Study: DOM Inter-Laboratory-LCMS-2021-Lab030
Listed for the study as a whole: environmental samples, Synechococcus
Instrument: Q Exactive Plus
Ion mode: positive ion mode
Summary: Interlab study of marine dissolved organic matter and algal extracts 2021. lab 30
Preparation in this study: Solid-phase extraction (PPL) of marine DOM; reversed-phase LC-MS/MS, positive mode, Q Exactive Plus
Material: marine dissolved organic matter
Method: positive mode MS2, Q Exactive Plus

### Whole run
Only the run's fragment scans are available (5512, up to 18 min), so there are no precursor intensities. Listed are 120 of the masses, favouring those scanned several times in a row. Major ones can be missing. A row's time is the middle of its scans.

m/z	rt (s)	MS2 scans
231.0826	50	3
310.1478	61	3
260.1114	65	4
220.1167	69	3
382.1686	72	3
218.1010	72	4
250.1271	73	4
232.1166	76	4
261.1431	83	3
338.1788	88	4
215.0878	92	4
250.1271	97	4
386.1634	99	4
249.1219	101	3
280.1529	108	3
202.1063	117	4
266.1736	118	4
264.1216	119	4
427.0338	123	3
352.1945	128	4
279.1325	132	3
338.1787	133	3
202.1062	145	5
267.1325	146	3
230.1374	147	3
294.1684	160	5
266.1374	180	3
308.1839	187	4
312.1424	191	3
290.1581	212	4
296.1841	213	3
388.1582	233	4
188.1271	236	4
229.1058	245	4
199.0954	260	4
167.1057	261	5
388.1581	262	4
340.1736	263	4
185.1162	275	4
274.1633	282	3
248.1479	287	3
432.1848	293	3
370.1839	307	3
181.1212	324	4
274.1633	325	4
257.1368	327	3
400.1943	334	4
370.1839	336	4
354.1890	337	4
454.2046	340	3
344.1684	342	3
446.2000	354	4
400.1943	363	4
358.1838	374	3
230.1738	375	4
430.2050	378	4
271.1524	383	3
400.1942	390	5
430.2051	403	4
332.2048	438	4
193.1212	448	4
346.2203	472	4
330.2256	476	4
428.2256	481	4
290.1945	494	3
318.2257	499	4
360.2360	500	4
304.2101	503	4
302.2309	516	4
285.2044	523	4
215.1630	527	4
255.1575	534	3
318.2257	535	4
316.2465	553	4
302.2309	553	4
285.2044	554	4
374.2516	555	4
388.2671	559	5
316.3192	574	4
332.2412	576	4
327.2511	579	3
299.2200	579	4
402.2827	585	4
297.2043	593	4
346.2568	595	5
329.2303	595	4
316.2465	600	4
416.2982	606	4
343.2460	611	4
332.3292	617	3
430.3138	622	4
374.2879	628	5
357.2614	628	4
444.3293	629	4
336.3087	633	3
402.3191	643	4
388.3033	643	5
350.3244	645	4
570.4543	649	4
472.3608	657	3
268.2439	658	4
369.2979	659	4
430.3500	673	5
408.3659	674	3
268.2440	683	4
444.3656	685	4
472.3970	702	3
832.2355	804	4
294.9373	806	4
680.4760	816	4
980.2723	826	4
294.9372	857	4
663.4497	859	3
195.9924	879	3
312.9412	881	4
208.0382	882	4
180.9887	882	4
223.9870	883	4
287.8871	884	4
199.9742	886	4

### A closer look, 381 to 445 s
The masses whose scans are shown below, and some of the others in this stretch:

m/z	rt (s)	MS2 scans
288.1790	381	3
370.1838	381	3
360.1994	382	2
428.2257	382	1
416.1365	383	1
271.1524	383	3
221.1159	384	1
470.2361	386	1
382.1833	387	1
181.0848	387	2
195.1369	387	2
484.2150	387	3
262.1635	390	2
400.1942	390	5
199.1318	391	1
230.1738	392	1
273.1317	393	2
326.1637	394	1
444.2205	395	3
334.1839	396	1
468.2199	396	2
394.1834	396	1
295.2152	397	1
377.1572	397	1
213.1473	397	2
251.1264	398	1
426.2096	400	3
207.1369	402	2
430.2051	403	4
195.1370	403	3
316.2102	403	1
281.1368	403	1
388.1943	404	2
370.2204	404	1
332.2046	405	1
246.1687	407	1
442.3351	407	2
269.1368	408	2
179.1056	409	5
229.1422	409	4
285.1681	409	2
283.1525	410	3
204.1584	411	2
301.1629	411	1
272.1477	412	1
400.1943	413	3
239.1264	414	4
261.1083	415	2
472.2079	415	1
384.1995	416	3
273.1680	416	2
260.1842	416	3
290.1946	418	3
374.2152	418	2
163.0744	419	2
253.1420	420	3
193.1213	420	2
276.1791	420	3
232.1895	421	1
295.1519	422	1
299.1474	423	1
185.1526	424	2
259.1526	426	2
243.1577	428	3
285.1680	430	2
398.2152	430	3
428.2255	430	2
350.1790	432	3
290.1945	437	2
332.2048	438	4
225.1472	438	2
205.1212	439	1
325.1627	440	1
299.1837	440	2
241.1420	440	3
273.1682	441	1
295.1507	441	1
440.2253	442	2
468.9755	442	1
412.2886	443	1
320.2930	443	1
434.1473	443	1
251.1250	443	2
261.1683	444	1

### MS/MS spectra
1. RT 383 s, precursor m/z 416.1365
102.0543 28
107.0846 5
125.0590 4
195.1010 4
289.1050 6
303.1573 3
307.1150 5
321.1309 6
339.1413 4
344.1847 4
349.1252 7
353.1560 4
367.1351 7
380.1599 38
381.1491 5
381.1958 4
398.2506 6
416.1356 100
Losses from the precursor: HCl to 380.1599. By mass alone: 125.0590 C7H9O2+, 107.0846 C8H11+, 102.0543 C4H8NO2+.

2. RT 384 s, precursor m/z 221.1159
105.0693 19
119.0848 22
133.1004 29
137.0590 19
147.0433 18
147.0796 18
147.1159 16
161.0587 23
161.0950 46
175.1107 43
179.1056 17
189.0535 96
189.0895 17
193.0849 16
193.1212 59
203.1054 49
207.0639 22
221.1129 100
Losses from the precursor: H2O to 203.1054, CO to 193.1212, CH2O2 to 175.1107, C2H4O2 to 161.0950. By mass alone: 147.1159 C11H15+, 137.0590 C8H9O2+, 133.1004 C10H13+, 119.0848 C9H11+, 105.0693 C8H9+.

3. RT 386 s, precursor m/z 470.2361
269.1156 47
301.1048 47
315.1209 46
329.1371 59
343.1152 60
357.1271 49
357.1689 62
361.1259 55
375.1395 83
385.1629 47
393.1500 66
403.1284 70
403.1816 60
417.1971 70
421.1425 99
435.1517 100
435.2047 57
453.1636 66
Composition C23H36NO9+; not identified further. Much of the strong signal is not assigned to this ion.

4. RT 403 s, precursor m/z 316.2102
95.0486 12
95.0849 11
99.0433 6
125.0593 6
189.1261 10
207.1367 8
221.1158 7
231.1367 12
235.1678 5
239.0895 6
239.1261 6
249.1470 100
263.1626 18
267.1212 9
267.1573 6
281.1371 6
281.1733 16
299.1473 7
Assigned product ions: 263.1626 C16H23O3+, 249.1470 C15H21O3+. Likely formula C16H26O5 ([M+NH4]+, ion C16H30NO5+). (p = 0.98)

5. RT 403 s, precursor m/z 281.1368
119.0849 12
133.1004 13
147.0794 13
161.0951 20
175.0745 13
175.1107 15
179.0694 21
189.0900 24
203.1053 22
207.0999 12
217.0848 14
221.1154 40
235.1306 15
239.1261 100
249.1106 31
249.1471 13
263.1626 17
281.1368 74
Assigned product ions: 239.1261 C13H19O4+, 221.1154 C13H17O3+. Likely formula C15H20O5 ([M+H]+, ion C15H21O5+). (p = 0.83)

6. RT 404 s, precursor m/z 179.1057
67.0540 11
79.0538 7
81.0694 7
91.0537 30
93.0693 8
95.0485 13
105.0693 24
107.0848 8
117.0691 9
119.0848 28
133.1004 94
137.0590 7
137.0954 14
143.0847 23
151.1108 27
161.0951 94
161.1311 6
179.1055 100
Assigned product ions: 161.0951 C11H13O+, 133.1004 C10H13+, 119.0848 C9H11+, 91.0537 C7H7+. Composition C11H15O2+; not identified further. (p = 1.00)

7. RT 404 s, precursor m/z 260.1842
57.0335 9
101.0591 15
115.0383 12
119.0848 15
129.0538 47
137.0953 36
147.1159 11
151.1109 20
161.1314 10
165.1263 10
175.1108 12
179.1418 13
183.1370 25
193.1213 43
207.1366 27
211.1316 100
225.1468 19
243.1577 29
Peaks explained: 211.1316 C12H19O3+, 129.0538 C6H9O3+. Composition C13H26NO4+; not identified further. (p = 1.00)

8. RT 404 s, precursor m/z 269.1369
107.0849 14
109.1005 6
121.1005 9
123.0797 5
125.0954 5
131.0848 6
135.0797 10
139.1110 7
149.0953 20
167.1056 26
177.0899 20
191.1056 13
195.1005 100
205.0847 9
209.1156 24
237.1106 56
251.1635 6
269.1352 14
Peaks explained: 237.1106 C13H17O4+, 209.1156 C12H17O3+, 195.1005 C11H15O3+, 167.1056 C10H15O2+. Likely formula C14H20O5 ([M+H]+, ion C14H21O5+). (p = 0.96)

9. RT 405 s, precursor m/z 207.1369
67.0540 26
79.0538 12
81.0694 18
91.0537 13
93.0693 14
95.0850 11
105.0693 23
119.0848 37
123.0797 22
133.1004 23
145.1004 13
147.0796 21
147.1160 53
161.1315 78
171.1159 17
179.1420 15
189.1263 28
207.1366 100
Assigned ions: 189.1263 C13H17O+, 161.1315 C12H17+, 147.1160 C11H15+, 119.0848 C9H11+. Composition C13H19O2+; not identified further. (p = 1.00)

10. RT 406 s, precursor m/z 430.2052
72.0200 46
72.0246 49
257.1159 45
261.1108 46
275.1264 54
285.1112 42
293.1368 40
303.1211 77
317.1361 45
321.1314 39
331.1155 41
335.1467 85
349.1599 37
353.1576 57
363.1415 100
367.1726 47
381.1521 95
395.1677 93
Fragments: 381.1521 C19H25O8+, 363.1415 C19H23O7+. Likely formula C20H28O9 ([M+NH4]+, ion C20H32NO9+). (p = 0.95)

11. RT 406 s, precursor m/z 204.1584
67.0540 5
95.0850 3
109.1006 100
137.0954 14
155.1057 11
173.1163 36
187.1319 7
Assigned ions: 173.1163 C9H17O3+, 137.0954 C9H13O+, 109.1006 C8H13+. Composition C10H22NO3+; not identified further. (p = 1.00)

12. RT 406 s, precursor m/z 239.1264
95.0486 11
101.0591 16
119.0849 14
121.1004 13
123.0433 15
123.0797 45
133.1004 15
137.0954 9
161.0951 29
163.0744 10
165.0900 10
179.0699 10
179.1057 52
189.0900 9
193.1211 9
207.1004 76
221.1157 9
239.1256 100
Assigned ions: 207.1004 C12H15O3+, 179.1057 C11H15O2+, 161.0951 C11H13O+, 123.0797 C8H11O+. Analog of Methyl jasmonate (CCC=CCC1C(=O)CCC1CC(=O)OC); mass difference +13.9793, +O -H2. Likely C13H18O4, observed as [M+H]+. The link is tentative.

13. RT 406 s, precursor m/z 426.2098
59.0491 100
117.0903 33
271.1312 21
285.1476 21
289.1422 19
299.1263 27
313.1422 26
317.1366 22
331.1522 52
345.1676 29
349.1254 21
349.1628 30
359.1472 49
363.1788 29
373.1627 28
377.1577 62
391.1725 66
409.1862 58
Fragment formulas: 391.1725 C21H27O7+, 377.1577 C20H25O7+, 59.0491 C3H7O+. Likely formula C21H28O8 ([M+NH4]+, ion C21H32NO8+). (p = 0.95)

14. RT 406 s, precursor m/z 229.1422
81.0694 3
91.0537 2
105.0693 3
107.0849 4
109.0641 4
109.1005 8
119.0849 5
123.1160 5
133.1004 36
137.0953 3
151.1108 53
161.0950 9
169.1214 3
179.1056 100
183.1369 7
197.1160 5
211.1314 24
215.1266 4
Peaks explained: 179.1056 C11H15O2+, 151.1108 C10H15O+, 133.1004 C10H13+. Composition C12H21O4+; not identified further. (p = 1.00)

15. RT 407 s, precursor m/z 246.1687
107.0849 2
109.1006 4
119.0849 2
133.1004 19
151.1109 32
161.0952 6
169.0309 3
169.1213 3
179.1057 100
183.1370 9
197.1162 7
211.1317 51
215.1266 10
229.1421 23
Assigned product ions: 211.1317 C12H19O3+, 179.1057 C11H15O2+, 151.1109 C10H15O+. Composition C12H24NO4+; not identified further. (p = 1.00)

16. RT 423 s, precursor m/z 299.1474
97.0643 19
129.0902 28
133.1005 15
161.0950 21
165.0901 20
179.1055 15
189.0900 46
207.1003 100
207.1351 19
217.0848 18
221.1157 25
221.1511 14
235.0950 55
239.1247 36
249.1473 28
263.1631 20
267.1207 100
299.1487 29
Losses from the precursor: CH4O to 267.1207. Assigned ions: 267.1207 C14H19O5+, 207.1003 C12H15O3+. Likely formula C15H22O6 ([M+H]+, ion C15H23O6+). (p = 0.89)

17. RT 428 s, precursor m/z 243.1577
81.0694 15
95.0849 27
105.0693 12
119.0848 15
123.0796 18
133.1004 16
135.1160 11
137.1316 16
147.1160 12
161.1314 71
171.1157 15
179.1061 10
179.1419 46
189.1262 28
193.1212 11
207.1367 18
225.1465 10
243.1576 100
Losses from the precursor: H2O to 225.1465, 2 H2O to 207.1367, 3 H2O to 189.1262, CH2O2 + H2O to 179.1419. Fragments: 189.1262 C13H17O+, 179.1419 C12H19O+, 161.1314 C12H17+, 95.0849 C7H11+. Likely formula C13H22O4 ([M+H]+, ion C13H23O4+). (p = 0.95)

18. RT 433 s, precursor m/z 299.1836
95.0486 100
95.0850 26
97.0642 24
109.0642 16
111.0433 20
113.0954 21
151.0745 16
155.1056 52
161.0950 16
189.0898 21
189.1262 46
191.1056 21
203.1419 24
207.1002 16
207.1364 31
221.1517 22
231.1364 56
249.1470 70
Fragments: 249.1470 C15H21O3+, 95.0486 C6H7O+. Likely formula C16H26O5 ([M+H]+, ion C16H27O5+). (p = 0.78)

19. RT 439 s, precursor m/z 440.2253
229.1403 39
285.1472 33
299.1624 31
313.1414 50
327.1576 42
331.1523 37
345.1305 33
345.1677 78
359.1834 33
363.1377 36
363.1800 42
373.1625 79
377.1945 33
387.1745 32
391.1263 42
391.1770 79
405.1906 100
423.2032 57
Fragments: 373.1625 C21H25O6+, 345.1677 C20H25O5+. Likely formula C22H30O8 ([M+NH4]+, ion C22H34NO8+). (p = 0.97)

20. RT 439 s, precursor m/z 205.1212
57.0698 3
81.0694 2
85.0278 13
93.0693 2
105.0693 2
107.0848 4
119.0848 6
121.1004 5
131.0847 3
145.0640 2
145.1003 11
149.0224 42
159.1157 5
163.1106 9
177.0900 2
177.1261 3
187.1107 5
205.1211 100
Losses from the precursor: H2O to 187.1107, C2H2O to 163.1106, CH2O2 to 159.1157, C2H4O2 to 145.1003. Fragments: 163.1106 C11H15O+, 145.1003 C11H13+, 119.0848 C9H11+, 85.0278 C4H5O2+. Composition C13H17O2+; not identified further. (p = 0.99)

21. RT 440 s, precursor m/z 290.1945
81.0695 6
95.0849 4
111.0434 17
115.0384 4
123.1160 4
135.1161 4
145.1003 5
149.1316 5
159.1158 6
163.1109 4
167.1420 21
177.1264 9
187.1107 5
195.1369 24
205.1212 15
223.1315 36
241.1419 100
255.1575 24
Fragment formulas: 255.1575 C14H23O4+, 241.1419 C13H21O4+, 223.1315 C13H19O3+, 195.1369 C12H19O2+, 167.1420 C11H19O+, 111.0434 C6H7O2+. Composition C14H28NO5+; not identified further. (p = 1.00)

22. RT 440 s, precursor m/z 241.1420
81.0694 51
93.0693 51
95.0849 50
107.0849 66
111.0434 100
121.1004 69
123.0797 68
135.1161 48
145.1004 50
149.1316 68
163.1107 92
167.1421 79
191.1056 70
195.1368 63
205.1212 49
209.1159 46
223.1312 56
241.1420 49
Peaks explained: 191.1056 C12H15O2+, 167.1421 C11H19O+, 163.1107 C11H15O+, 111.0434 C6H7O2+. Composition C13H21O4+; not identified further. (p = 1.00)

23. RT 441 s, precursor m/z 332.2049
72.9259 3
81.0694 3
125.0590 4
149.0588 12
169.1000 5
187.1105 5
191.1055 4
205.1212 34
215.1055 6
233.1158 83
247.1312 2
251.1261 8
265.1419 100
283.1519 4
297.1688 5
Peaks explained: 265.1419 C15H21O4+, 233.1158 C14H17O3+, 205.1212 C13H17O2+, 149.0588 C9H9O2+. Likely formula C16H26O6 ([M+NH4]+, ion C16H30NO6+). (p = 0.99)

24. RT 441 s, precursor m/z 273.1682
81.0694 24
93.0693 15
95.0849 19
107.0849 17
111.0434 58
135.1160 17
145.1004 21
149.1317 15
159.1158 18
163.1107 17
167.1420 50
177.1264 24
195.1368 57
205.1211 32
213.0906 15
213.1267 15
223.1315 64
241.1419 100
Peaks explained: 241.1419 C13H21O4+, 223.1315 C13H19O3+, 205.1211 C13H17O2+, 195.1368 C12H19O2+, 167.1420 C11H19O+, 111.0434 C6H7O2+. Likely formula C14H24O5 ([M+H]+, ion C14H25O5+). (p = 0.99)

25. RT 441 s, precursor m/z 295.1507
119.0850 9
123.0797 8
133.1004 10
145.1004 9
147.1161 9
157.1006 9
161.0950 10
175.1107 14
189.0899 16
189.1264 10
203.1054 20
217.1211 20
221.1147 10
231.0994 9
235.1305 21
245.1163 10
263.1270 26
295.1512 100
Appears at about the same time as scan 24, and together they fit one molecule, C14H24O5, as [M+H]+ there and [M+Na]+ here. So this ion is probably C14H24NaO5+.

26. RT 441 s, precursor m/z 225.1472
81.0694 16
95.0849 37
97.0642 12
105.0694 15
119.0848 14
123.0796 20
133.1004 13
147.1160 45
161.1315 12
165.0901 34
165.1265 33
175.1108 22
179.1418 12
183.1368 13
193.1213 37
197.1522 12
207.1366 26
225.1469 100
Composition C13H21O3+; not identified further. (p = 1.00)

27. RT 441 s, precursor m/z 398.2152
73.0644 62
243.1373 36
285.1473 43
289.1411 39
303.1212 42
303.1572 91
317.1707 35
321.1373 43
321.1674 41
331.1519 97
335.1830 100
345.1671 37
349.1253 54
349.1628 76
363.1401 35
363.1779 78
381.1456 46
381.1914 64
Assigned product ions: 335.1830 C19H27O5+, 331.1519 C19H23O5+. Likely formula C20H28O7 ([M+NH4]+, ion C20H32NO7+). (p = 0.98)

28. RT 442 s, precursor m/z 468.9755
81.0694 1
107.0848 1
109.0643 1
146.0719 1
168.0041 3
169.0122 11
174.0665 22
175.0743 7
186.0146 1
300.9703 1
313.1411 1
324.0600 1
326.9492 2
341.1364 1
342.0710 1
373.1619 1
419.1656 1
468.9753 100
Formula candidates: C15H11NaO14P+ 0.10.

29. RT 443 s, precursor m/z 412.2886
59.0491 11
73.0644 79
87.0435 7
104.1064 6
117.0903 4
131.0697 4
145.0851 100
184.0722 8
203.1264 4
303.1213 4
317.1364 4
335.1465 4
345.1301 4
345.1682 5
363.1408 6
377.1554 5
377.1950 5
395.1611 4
Peaks explained: 145.0851 C7H13O3+, 73.0644 C4H9O+, 59.0491 C3H7O+. Best ion formula, uncertain: C19H42NO8+. (p = 0.53)

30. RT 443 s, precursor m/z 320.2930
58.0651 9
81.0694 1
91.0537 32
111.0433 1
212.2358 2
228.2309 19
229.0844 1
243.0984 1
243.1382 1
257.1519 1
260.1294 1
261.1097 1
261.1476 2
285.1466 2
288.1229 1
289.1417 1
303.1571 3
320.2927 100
Likely formula C21H38NO ([M]+, ion C21H38NO+). (p = 0.92).
Chance of each structure for C21H38NO [M]+: benzyl-(12-hydroxydodecyl)-dimethylazanium, C[N+](C)(CCCCCCCCCCCCO)Cc1ccccc1, p=0.27; benzyl-(2-hydroxydodecyl)-dimethylazanium, CCCCCCCCCCC(O)C[N+](C)(C)Cc1ccccc1, p=0.04; none of these, p=0.69

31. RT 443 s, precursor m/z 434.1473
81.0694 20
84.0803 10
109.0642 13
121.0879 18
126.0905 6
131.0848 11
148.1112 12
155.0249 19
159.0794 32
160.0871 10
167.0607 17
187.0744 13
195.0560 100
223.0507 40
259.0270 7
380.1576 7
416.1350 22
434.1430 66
By mass alone: 148.1112 C10H14N+, 131.0848 C10H11+, 109.0642 C7H9O+, 84.0803 C5H10N+, 81.0694 C6H9+. Formula candidates: C18H30NO7P2+ 0.49.

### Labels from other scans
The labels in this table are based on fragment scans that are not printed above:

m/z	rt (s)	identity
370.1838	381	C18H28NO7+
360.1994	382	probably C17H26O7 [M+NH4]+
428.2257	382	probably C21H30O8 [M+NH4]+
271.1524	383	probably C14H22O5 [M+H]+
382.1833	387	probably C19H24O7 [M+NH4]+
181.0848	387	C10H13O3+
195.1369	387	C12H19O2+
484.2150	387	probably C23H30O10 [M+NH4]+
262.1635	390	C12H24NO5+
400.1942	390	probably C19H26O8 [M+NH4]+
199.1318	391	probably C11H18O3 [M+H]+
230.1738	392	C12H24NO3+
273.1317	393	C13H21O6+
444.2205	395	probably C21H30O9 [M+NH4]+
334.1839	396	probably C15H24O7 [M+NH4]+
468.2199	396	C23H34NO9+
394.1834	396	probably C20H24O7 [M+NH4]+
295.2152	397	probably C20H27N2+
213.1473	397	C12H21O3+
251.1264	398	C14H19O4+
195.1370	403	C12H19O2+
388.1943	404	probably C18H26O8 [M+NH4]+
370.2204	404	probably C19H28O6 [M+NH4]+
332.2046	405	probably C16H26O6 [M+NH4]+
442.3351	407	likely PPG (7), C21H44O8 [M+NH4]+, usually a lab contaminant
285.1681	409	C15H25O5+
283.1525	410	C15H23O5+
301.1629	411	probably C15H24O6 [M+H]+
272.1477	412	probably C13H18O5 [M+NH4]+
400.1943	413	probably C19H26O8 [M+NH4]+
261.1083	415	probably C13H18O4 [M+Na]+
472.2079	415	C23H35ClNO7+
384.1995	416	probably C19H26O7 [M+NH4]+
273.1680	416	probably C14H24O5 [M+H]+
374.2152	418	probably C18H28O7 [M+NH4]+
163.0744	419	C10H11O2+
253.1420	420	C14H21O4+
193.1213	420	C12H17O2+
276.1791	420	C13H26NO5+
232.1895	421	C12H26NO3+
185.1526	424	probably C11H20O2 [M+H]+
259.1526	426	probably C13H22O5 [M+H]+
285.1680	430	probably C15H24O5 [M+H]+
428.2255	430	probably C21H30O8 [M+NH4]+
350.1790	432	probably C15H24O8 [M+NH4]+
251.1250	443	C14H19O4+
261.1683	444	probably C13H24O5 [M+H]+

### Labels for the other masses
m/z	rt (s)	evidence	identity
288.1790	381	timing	probably [M+NH4]+ of the molecule that gives 271.1524 (C14H22O5)
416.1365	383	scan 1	no label
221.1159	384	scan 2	no label
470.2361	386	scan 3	probably C23H36NO9+ (the spectrum may be mixed)
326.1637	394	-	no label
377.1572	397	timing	probably [M+H]+ of the molecule that gives 394.1834 (C20H24O7)
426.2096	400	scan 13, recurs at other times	probably C21H28O8 [M+NH4]+ (perhaps background, or a peak's tail)
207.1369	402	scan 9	C13H19O2+
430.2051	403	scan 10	probably C20H28O9 [M+NH4]+
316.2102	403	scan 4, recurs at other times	probably C16H26O5 [M+NH4]+ (perhaps background, or a peak's tail)
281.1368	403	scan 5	probably C15H20O5 [M+H]+
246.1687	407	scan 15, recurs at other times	C12H24NO4+ (perhaps background, or a peak's tail)
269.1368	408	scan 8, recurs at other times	probably C14H20O5 [M+H]+ (perhaps background, or a peak's tail)
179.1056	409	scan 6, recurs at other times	C11H15O2+ (perhaps background, or a peak's tail)
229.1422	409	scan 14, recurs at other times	C12H21O4+ (perhaps background, or a peak's tail)
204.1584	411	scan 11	C10H22NO3+
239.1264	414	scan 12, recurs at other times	probably C13H18O4 [M+H]+ (perhaps background, or a peak's tail)
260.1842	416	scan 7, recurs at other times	C13H26NO4+ (perhaps background, or a peak's tail)
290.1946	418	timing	probably [M+NH4]+ of the molecule that gives 273.1680 (C14H24O5)
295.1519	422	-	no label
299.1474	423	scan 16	probably C15H22O6 [M+H]+
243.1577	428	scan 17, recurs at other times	probably C13H22O4 [M+H]+ (perhaps background, or a peak's tail)
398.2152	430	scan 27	probably C20H28O7 [M+NH4]+
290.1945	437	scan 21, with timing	probably [M+NH4]+ of the molecule that gives 273.1682 (C14H24O5)
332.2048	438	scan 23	probably C16H26O6 [M+NH4]+
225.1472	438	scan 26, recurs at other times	C13H21O3+ (perhaps background, or a peak's tail)
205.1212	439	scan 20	C13H17O2+
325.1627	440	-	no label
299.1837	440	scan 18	probably C16H26O5 [M+H]+
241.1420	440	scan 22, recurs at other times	C13H21O4+ (perhaps background, or a peak's tail)
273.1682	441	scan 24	probably C14H24O5 [M+H]+
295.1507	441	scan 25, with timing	probably [M+Na]+ of the molecule that gives 273.1682 (C14H24O5)
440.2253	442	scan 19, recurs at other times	probably C22H30O8 [M+NH4]+ (perhaps background, or a peak's tail)
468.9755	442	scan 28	no label
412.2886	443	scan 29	tentatively C19H42NO8+
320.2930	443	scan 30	probably C21H38NO [M]+
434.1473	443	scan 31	no label

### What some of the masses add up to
- At 383 s, 2 masses probably come from one molecule, C14H22O5: 271.1524 [M+H]+ and 288.1790 [M+NH4]+.
- At 396 s, 2 masses probably come from one molecule, C20H24O7: 394.1834 [M+NH4]+ and 377.1572 [M+H]+.
- At 416 s, 2 masses probably come from one molecule, C14H24O5: 273.1680 [M+H]+ and 290.1946 [M+NH4]+.
- At 441 s, 3 masses probably come from one molecule, C14H24O5: 273.1682 [M+H]+, 295.1507 [M+Na]+ and 290.1945 [M+NH4]+.